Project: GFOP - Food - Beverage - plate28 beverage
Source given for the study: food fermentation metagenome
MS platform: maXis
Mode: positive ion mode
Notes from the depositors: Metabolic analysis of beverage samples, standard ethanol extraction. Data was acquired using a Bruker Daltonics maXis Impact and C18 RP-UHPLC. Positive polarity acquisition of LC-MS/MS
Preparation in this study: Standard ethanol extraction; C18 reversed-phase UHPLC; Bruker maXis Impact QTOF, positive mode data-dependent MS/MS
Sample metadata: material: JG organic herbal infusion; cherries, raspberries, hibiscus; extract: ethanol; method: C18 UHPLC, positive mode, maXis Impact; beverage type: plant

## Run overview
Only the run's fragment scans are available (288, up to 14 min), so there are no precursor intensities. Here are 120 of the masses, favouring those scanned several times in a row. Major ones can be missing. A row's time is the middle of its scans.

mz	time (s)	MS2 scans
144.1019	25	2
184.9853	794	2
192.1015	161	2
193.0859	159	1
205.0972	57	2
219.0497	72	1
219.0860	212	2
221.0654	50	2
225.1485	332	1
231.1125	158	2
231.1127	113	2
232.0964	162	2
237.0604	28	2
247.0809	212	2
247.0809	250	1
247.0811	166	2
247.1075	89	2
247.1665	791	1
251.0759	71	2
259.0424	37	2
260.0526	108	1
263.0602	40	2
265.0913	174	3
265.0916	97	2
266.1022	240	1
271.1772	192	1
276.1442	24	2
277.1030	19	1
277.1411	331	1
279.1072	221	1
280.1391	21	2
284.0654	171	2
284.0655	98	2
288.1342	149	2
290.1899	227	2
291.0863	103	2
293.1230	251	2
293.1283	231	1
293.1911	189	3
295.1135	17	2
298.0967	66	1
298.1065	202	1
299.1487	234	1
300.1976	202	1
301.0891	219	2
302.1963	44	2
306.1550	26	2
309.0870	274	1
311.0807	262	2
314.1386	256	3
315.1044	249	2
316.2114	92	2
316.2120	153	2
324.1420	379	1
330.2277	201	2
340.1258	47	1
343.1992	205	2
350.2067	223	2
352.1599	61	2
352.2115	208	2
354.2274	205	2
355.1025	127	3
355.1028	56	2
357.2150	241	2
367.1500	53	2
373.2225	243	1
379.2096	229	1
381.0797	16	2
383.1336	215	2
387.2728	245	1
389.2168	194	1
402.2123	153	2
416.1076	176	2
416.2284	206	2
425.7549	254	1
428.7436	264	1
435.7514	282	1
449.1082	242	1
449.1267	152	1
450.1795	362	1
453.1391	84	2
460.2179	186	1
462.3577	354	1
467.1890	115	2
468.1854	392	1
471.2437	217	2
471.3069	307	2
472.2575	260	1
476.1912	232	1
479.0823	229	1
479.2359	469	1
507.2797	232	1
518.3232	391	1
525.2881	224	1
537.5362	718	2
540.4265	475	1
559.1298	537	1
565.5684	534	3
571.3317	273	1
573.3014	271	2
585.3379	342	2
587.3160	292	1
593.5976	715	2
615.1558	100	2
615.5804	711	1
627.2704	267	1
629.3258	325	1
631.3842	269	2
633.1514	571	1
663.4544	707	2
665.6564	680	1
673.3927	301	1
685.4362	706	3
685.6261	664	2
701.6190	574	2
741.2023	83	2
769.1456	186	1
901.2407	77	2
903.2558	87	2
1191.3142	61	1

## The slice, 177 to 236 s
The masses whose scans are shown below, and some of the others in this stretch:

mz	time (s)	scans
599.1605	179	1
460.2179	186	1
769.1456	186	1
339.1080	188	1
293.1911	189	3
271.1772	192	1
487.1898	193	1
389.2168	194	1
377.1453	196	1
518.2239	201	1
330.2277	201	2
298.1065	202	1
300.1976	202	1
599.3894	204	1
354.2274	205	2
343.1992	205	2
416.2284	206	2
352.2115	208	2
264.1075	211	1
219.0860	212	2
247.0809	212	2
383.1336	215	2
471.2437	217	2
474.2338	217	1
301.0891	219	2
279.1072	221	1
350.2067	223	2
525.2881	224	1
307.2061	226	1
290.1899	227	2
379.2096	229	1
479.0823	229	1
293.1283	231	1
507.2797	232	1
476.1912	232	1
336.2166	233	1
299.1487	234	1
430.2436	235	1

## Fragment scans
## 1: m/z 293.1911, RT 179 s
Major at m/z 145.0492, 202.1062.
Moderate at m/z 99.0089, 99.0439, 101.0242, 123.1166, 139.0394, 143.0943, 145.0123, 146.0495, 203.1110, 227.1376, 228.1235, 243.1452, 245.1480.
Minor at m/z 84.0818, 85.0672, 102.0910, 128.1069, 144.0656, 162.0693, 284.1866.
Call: Small ions: 123.1166 C9H15+.

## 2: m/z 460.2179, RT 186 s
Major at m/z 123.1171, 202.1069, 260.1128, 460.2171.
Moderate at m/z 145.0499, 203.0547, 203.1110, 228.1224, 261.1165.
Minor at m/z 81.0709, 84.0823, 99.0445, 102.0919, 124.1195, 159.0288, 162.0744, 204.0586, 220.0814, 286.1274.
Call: Tentative composition C21H34NO10+.
Ranked candidates for C21H33NO10 [M+H]+:
- CC1(C)CC(OC(=O)CCC(=O)O)CC(C)(C)N1CCOC(=O)CCC(=O)OCC(=O)O (in silico) 0.11
- not listed 0.89
Peaks:
- 460.2171 C21H34NO10+ precursor
- 260.1128 C11H18NO6+
- 228.1224 C11H18NO4+
- 220.0814 C8H14NO6+
- 203.0547 C8H11O6+
- 202.1069 C9H16NO4+
- 159.0288 C6H7O5+
- 145.0499 C6H9O4+
- 123.1171 C9H15+
- 102.0919 C5H12NO+

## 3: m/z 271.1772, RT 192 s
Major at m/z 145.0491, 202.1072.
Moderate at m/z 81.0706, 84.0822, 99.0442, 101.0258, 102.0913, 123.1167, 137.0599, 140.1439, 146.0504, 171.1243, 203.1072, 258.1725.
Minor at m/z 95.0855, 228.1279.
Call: Small ions: 171.1243 C7H15N4O+, 123.1167 C9H15+, 102.0913 C5H12NO+.

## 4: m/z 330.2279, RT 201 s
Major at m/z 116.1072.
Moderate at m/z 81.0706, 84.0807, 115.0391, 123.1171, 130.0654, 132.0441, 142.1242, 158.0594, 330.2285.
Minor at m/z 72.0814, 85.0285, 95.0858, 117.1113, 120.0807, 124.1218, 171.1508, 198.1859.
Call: Ion C17H32NO5+, likely [M+H]+ of C17H31NO5; structure open. Likely class: Fatty Acyls.
Ranked candidates for C17H31NO5 [M+H]+:
- COCCN1C(C)(C)CC(OC(=O)CCCC(=O)O)CC1(C)C (in silico) 0.09
- COCCN1C(C)(C)CC(OC(=O)CCC(=O)OC)CC1(C)C (in silico) 0.06
- not listed 0.85
Peaks:
- 330.2285 C17H32NO5+ precursor
- 158.0594 C10H8NO+
- 132.0441 C8H6NO+
- 130.0654 C9H8N+
- 123.1171 C9H15+
- 116.1072 C6H14NO+
- 115.0391 C5H7O3+
- 84.0807 C5H10N+
- 81.0706 C6H9+

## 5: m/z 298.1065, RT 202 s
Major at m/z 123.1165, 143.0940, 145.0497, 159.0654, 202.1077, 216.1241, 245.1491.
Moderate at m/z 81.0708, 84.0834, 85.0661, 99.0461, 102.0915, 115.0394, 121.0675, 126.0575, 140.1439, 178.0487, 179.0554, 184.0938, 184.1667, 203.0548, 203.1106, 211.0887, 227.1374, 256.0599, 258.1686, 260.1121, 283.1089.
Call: Losses from the precursor: C3H6 to 256.0599. Small ions: 159.0654 C7H11O4+, 145.0497 C6H9O4+, 123.1165 C9H15+, 102.0915 C5H12NO+.

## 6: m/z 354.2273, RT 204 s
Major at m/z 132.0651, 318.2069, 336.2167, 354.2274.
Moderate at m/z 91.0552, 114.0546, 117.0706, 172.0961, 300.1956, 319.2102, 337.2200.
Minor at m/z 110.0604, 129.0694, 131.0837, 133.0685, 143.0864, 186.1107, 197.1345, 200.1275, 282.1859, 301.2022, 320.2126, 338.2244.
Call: Ion C19H32NO5+, likely [M+H]+ of C19H31NO5; structure open. Likely class: Benzene and substituted derivatives.
Peaks:
- 354.2274 C19H32NO5+ precursor
- 336.2167 C19H30NO4+ (loss of H2O)
- 318.2069 C19H28NO3+ (loss of 2 H2O)
- 300.1956 C19H26NO2+ (loss of 3 H2O)
- 282.1859 C19H24NO+
- 200.1275 C10H18NO3+
- 172.0961 C8H14NO3+
- 132.0651 C5H10NO3+
- 129.0694 C10H9+
- 117.0706 C9H9+
- 114.0546 C5H8NO2+

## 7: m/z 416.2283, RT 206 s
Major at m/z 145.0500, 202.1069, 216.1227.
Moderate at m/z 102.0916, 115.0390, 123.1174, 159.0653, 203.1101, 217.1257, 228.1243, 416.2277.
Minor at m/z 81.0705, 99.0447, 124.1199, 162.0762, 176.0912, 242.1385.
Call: Ion C20H34NO8+, likely [M+H]+ of C20H33NO8; structure open.
Ranked candidates for C20H33NO8 [M+H]+:
- COC(=O)CCC(=O)OC1CC(C)(C)N(CCOC(=O)CCC(=O)O)C(C)(C)C1 (in silico) 0.21
- not listed 0.79
Peaks:
- 416.2277 C20H34NO8+ precursor
- 242.1385 C12H20NO4+
- 216.1227 C10H18NO4+
- 202.1069 C9H16NO4+
- 162.0762 C6H12NO4+
- 159.0653 C7H11O4+
- 145.0500 C6H9O4+
- 123.1174 C9H15+
- 115.0390 C5H7O3+
- 102.0916 C5H12NO+

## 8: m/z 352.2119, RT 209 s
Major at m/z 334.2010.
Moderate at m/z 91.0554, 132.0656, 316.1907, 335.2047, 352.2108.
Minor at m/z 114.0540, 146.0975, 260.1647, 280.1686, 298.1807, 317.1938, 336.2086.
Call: Ion C19H30NO5+, likely [M+H]+ of C19H29NO5; structure open.
Peaks:
- 352.2108 C19H30NO5+ precursor
- 334.2010 C19H28NO4+ (loss of H2O)
- 316.1907 C19H26NO3+ (loss of 2 H2O)
- 298.1807 C19H24NO2+ (loss of 3 H2O)
- 132.0656 C5H10NO3+

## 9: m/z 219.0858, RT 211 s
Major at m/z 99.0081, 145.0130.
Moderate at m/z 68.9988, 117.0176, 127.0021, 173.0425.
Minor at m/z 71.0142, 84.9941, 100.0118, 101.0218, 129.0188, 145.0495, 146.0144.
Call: Ion C9H15O6+, likely [M+H]+ of C9H14O6; structure open.
Peaks:
- 145.0130 C5H5O5+ (loss of C4H10O)
- 117.0176 C4H5O4+
- 99.0081 C4H3O3+

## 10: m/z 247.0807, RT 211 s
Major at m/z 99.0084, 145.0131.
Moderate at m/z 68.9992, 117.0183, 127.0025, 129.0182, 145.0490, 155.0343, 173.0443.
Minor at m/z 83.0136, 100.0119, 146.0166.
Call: Ion C10H15O7+, likely [M+H]+ of C10H14O7; structure open.
Ranked candidates for C10H14O7 [M+H]+:
- diethyl (2S,3R)-3-hydroxy-5-oxooxolane-2,3-dicarboxylate, CCOC(=O)C1OC(=O)CC1(O)C(=O)OCC 0.10
- CCOC(=O)C1CC(O)(C(=O)OCC)C(=O)O1 (in silico) 0.03
- not listed 0.87
Peaks:
- 173.0443 C7H9O5+ (loss of C3H6O2)
- 155.0343 C7H7O4+ (loss of C3H8O3)
- 145.0490 C6H9O4+
- 145.0131 C5H5O5+
- 129.0182 C5H5O4+
- 127.0025 C5H3O4+
- 117.0183 C4H5O4+
- 99.0084 C4H3O3+

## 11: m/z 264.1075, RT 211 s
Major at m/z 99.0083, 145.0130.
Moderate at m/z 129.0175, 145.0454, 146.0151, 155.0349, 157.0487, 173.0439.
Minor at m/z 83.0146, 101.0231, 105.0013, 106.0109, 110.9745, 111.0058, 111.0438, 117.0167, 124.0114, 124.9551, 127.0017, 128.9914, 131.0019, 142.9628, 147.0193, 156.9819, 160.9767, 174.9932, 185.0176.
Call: Comes out with scan 10, and the two masses fit one molecule, C10H14O7, as [M+H]+ there and [M+NH4]+ here. That would make the ion C10H18NO7+.
Peaks:
- 173.0439 C7H9O5+ (loss of C3H9NO2)
- 157.0487 C7H9O4+
- 145.0130 C5H5O5+
- 129.0175 C5H5O4+
- 99.0083 C4H3O3+

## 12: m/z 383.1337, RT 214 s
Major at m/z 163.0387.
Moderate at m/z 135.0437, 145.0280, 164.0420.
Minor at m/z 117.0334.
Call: Ion C18H23O9+, likely [M+H]+ of C18H22O9; structure open.
Ranked candidates for C18H22O9 [M+H]+:
- Ethyl chlorogenate, CCOC(=O)C1(O)CC(O)C(O)C(OC(=O)C=Cc2ccc(O)c(O)c2)C1 0.44
- Ethyl 4-O-caffeoylquinate, CCOC(=O)C1(O)CC(O)C(OC(=O)C=Cc2ccc(O)c(O)c2)C(O)C1 0.06
- COC(=O)C1(O)CC(O)C(OC(=O)C=Cc2ccc(O)c(OC)c2)C(O)C1 0.03
- not listed 0.47
Peaks:
- 163.0387 C9H7O3+
- 145.0280 C9H5O2+
- 135.0437 C8H7O2+

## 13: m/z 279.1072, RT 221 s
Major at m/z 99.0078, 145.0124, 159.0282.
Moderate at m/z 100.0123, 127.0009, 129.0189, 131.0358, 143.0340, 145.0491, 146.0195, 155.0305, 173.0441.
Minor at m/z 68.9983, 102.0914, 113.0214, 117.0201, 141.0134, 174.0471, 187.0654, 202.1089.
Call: Tentative composition C11H19O8+.
Peaks:
- 173.0441 C7H9O5+
- 159.0282 C6H7O5+
- 145.0491 C6H9O4+
- 145.0124 C5H5O5+
- 143.0340 C6H7O4+
- 129.0189 C5H5O4+
- 99.0078 C4H3O3+

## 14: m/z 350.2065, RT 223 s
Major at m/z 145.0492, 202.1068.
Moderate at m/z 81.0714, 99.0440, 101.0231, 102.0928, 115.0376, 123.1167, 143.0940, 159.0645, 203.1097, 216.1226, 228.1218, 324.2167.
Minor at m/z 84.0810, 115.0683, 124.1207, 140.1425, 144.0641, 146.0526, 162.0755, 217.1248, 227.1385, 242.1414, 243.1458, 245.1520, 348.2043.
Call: Small ions: 145.0492 C6H9O4+, 123.1167 C9H15+, 101.0231 C4H5O3+, 99.0440 C5H7O2+.

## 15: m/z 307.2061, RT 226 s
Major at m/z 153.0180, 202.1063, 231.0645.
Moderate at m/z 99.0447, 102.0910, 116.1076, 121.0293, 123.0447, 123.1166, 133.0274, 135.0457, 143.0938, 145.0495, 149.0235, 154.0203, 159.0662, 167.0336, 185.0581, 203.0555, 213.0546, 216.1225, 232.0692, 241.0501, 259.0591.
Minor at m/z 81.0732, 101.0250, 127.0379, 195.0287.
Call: Small ions: 123.1166 C9H15+, 102.0910 C5H12NO+.

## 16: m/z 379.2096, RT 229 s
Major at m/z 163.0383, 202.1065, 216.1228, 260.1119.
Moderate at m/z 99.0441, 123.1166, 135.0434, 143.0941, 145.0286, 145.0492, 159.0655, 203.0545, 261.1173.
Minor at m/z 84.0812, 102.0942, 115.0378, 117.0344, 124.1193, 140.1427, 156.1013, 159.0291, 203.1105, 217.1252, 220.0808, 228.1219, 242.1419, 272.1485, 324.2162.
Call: Small ions: 159.0655 C7H11O4+, 145.0492 C6H9O4+, 123.1166 C9H15+, 99.0441 C5H7O2+.

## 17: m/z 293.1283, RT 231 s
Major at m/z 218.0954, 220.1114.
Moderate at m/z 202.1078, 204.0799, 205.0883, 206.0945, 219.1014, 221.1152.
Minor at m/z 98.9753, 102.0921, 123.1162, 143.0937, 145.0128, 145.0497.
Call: Likely O=C(O)C1Cc2c([nH]c3ccccc23)C(c2ccccc2)N1 (C18H16N2O2, [M+H]+).
Ranked candidates for C18H16N2O2 [M+H]+:
- O=C(O)C1Cc2c([nH]c3ccccc23)C(c2ccccc2)N1 0.73
- not listed 0.27
Peaks:
- 220.1114 C16H14N+ (loss of C2H3NO2)
- 218.0954 C16H12N+ (loss of C2H5NO2)
- 205.0883 C15H11N+•
- 204.0799 C15H10N+ (loss of C3H7NO2)

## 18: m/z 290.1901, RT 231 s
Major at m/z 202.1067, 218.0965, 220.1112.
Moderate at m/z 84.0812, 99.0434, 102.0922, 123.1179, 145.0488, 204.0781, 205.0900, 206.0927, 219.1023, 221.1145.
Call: Tentative composition C21H24N+.
Peaks:
- 220.1112 C16H14N+ (loss of C5H10)
- 218.0965 C16H12N+ (loss of C5H12)
- 84.0812 C5H10N+

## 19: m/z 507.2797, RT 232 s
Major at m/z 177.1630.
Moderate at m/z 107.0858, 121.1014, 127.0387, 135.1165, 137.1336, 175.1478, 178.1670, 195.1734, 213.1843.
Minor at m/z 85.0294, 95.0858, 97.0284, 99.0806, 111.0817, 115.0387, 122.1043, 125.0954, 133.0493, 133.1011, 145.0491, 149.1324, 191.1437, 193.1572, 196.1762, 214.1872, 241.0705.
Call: Ion formula C24H43O11+; adduct and structure open.
Peaks:
- 213.1843 C13H25O2+
- 195.1734 C13H23O+
- 177.1630 C13H21+
- 175.1478 C13H19+
- 149.1324 C11H17+
- 135.1165 C10H15+
- 133.1011 C10H13+
- 127.0387 C6H7O3+
- 121.1014 C9H13+
- 107.0858 C8H11+
- 99.0806 C6H11O+
- 97.0284 C5H5O2+
- 95.0858 C7H11+

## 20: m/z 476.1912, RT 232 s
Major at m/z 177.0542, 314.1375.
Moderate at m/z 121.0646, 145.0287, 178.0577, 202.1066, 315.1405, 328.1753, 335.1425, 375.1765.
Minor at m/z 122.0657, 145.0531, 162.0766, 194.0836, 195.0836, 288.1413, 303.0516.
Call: Ion formula C24H30NO9+; adduct and structure open. Likely class: Organooxygen compounds.
Peaks:
- 328.1753 C16H26NO6+
- 202.1066 C9H16NO4+
- 177.0542 C10H9O3+
- 162.0766 C6H12NO4+
- 145.0287 C9H5O2+
- 121.0646 C8H9O+

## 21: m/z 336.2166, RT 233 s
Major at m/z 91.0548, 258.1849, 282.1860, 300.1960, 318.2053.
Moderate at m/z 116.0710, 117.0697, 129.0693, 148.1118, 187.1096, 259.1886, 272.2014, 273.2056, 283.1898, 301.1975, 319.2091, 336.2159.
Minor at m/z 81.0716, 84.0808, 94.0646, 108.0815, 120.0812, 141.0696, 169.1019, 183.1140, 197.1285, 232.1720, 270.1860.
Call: Ion C19H30NO4+, likely [M+H]+ of C19H29NO4; structure open.
Peaks:
- 336.2159 C19H30NO4+ precursor
- 318.2053 C19H28NO3+ (loss of H2O)
- 300.1960 C19H26NO2+ (loss of 2 H2O)
- 282.1860 C19H24NO+ (loss of 3 H2O)
- 272.2014 C18H26NO+ (loss of CH2O2 + H2O)
- 258.1849 C17H24NO+ (loss of C2H6O3)
- 148.1118 C10H14N+
- 141.0696 C11H9+
- 129.0693 C10H9+
- 120.0812 C8H10N+
- 117.0697 C9H9+
- 116.0710 C5H10NO2+
- 108.0815 C7H10N+
- 94.0646 C6H8N+
- 91.0548 C7H7+
- 84.0808 C5H10N+

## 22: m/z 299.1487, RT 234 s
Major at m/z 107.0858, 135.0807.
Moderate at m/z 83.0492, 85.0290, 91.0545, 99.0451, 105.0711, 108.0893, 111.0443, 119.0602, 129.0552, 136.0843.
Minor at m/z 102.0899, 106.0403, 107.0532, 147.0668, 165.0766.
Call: Ion C15H23O6+, likely [M+H]+ of C15H22O6; structure open.
Ranked candidates for C15H22O6 [M+H]+:
- Cc1ccc(C2OCC(O)C(C(O)C(O)CO)O2)cc1C 0.17
- Cc1ccc(C2OC(CO)C(O)C(C(O)CO)O2)cc1C 0.08
- Cc1ccc(C2OCC(O)C(C(O)C(O)CO)O2)c(C)c1 0.06
- not listed 0.69
Peaks:
- 135.0807 C9H11O+
- 129.0552 C6H9O3+
- 111.0443 C6H7O2+
- 107.0858 C8H11+
- 91.0545 C7H7+
- 85.0290 C4H5O2+
- 83.0492 C5H7O+

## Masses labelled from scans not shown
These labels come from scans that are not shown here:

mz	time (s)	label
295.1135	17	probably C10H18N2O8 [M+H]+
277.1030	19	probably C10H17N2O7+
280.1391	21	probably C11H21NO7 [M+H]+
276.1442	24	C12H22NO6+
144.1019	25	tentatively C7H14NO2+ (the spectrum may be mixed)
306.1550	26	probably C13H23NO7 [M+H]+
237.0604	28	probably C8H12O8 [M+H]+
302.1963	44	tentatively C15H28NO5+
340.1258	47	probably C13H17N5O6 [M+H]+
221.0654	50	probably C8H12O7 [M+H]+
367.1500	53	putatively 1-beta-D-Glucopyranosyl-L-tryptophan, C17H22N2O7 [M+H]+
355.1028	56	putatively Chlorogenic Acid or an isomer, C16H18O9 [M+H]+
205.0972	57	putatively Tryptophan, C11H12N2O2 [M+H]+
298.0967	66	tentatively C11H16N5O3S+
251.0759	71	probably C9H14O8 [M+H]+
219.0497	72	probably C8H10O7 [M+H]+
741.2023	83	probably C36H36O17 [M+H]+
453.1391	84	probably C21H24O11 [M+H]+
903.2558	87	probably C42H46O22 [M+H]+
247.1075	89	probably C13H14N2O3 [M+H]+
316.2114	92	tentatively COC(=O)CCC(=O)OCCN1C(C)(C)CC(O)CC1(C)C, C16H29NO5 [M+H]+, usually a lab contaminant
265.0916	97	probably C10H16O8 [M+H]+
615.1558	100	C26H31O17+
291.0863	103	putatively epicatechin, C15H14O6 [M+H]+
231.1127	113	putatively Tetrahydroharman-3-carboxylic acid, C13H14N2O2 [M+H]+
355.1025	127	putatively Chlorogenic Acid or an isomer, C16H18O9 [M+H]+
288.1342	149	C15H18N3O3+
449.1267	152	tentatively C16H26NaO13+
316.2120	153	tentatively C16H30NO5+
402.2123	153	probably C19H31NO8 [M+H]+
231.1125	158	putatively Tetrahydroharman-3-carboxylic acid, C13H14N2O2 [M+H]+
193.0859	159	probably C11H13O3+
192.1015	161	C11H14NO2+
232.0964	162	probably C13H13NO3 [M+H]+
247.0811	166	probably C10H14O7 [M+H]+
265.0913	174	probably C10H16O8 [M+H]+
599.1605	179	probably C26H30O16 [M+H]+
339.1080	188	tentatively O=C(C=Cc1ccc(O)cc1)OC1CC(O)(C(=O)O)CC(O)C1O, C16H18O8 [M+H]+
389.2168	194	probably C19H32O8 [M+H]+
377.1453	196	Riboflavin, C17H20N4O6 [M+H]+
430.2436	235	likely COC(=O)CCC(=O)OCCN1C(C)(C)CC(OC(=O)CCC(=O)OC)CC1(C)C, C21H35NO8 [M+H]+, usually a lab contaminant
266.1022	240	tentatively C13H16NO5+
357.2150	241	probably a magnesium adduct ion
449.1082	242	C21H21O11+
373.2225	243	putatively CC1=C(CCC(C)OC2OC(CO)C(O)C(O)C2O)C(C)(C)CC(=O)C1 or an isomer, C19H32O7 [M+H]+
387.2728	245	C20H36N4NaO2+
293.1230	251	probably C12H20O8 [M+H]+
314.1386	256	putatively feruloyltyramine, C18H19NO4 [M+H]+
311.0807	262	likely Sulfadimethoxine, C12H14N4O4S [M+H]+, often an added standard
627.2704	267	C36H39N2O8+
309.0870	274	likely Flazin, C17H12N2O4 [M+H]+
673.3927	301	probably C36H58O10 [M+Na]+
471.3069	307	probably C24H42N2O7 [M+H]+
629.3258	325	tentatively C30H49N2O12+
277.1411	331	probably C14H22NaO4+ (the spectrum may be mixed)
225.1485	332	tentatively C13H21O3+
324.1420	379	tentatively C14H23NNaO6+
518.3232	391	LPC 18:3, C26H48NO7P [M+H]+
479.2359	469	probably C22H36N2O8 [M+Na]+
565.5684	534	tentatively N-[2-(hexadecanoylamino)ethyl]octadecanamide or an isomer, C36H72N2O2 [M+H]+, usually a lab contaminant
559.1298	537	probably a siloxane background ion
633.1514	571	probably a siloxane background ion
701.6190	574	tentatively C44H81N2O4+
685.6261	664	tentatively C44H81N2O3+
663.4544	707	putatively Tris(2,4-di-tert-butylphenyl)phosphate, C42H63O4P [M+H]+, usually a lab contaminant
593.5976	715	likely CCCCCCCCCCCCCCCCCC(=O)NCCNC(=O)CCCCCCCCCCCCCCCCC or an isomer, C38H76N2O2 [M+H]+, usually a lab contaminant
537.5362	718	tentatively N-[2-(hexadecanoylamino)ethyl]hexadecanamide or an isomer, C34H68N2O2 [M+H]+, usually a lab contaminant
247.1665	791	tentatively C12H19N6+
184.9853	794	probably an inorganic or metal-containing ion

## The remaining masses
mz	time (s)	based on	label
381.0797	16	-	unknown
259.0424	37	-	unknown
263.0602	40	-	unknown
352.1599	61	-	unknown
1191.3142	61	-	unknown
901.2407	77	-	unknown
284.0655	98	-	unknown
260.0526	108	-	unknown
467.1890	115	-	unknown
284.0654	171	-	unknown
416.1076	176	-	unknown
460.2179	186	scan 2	tentatively C21H34NO10+
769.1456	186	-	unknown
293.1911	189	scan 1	unknown
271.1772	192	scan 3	unknown
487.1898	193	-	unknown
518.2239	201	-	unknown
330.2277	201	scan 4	probably C17H31NO5 [M+H]+
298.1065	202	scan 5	unknown
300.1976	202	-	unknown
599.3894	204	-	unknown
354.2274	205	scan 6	probably C19H31NO5 [M+H]+
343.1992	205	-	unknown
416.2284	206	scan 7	probably C20H33NO8 [M+H]+
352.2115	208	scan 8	probably C19H29NO5 [M+H]+
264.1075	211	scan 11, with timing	probably [M+NH4]+ of the molecule that gives 247.0809 (C10H14O7)
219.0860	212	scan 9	probably C9H14O6 [M+H]+
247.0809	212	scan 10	probably C10H14O7 [M+H]+
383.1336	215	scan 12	probably C18H22O9 [M+H]+
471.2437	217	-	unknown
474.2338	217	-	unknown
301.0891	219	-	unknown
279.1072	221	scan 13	tentatively C11H19O8+
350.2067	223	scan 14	unknown
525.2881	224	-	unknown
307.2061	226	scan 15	unknown
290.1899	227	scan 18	tentatively C21H24N+
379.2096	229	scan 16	unknown
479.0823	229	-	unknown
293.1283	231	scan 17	likely O=C(O)C1Cc2c([nH]c3ccccc23)C(c2ccccc2)N1, C18H16N2O2 [M+H]+
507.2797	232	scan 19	C24H43O11+
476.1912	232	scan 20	C24H30NO9+
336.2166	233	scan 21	probably C19H29NO4 [M+H]+
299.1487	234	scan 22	probably C15H22O6 [M+H]+
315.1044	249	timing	probably [M+Na]+ of the molecule that gives 293.1230 (C12H20O8)
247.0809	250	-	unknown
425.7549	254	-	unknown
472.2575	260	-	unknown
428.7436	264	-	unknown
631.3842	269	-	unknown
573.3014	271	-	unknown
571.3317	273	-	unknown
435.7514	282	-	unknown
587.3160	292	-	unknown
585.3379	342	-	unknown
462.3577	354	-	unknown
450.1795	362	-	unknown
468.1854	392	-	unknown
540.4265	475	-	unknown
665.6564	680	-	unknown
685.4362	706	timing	probably [M+Na]+ of the molecule that gives 663.4544 (putatively Tris(2,4-di-tert-butylphenyl)phosphate), usually a lab contaminant
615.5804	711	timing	probably [M+Na]+ of the molecule that gives 593.5976 (C38H76N2O2), usually a lab contaminant

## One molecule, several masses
- At 212 s, 2 masses probably come from one molecule, C10H14O7: 247.0809 [M+H]+ and 264.1075 [M+NH4]+.
- At 251 s, 2 masses probably come from one molecule, C12H20O8: 293.1230 [M+H]+ and 315.1044 [M+Na]+.
- At 707 s, 2 masses probably come from one molecule, putatively Tris(2,4-di-tert-butylphenyl)phosphate (C42H63O4P), usually a lab contaminant: 663.4544 [M+H]+ and 685.4362 [M+Na]+.
- At 715 s, 2 masses probably come from one molecule, likely CCCCCCCCCCCCCCCCCC(=O)NCCNC(=O)CCCCCCCCCCCCCCCCC or an isomer (C38H76N2O2), usually a lab contaminant: 593.5976 [M+H]+ and 615.5804 [M+Na]+.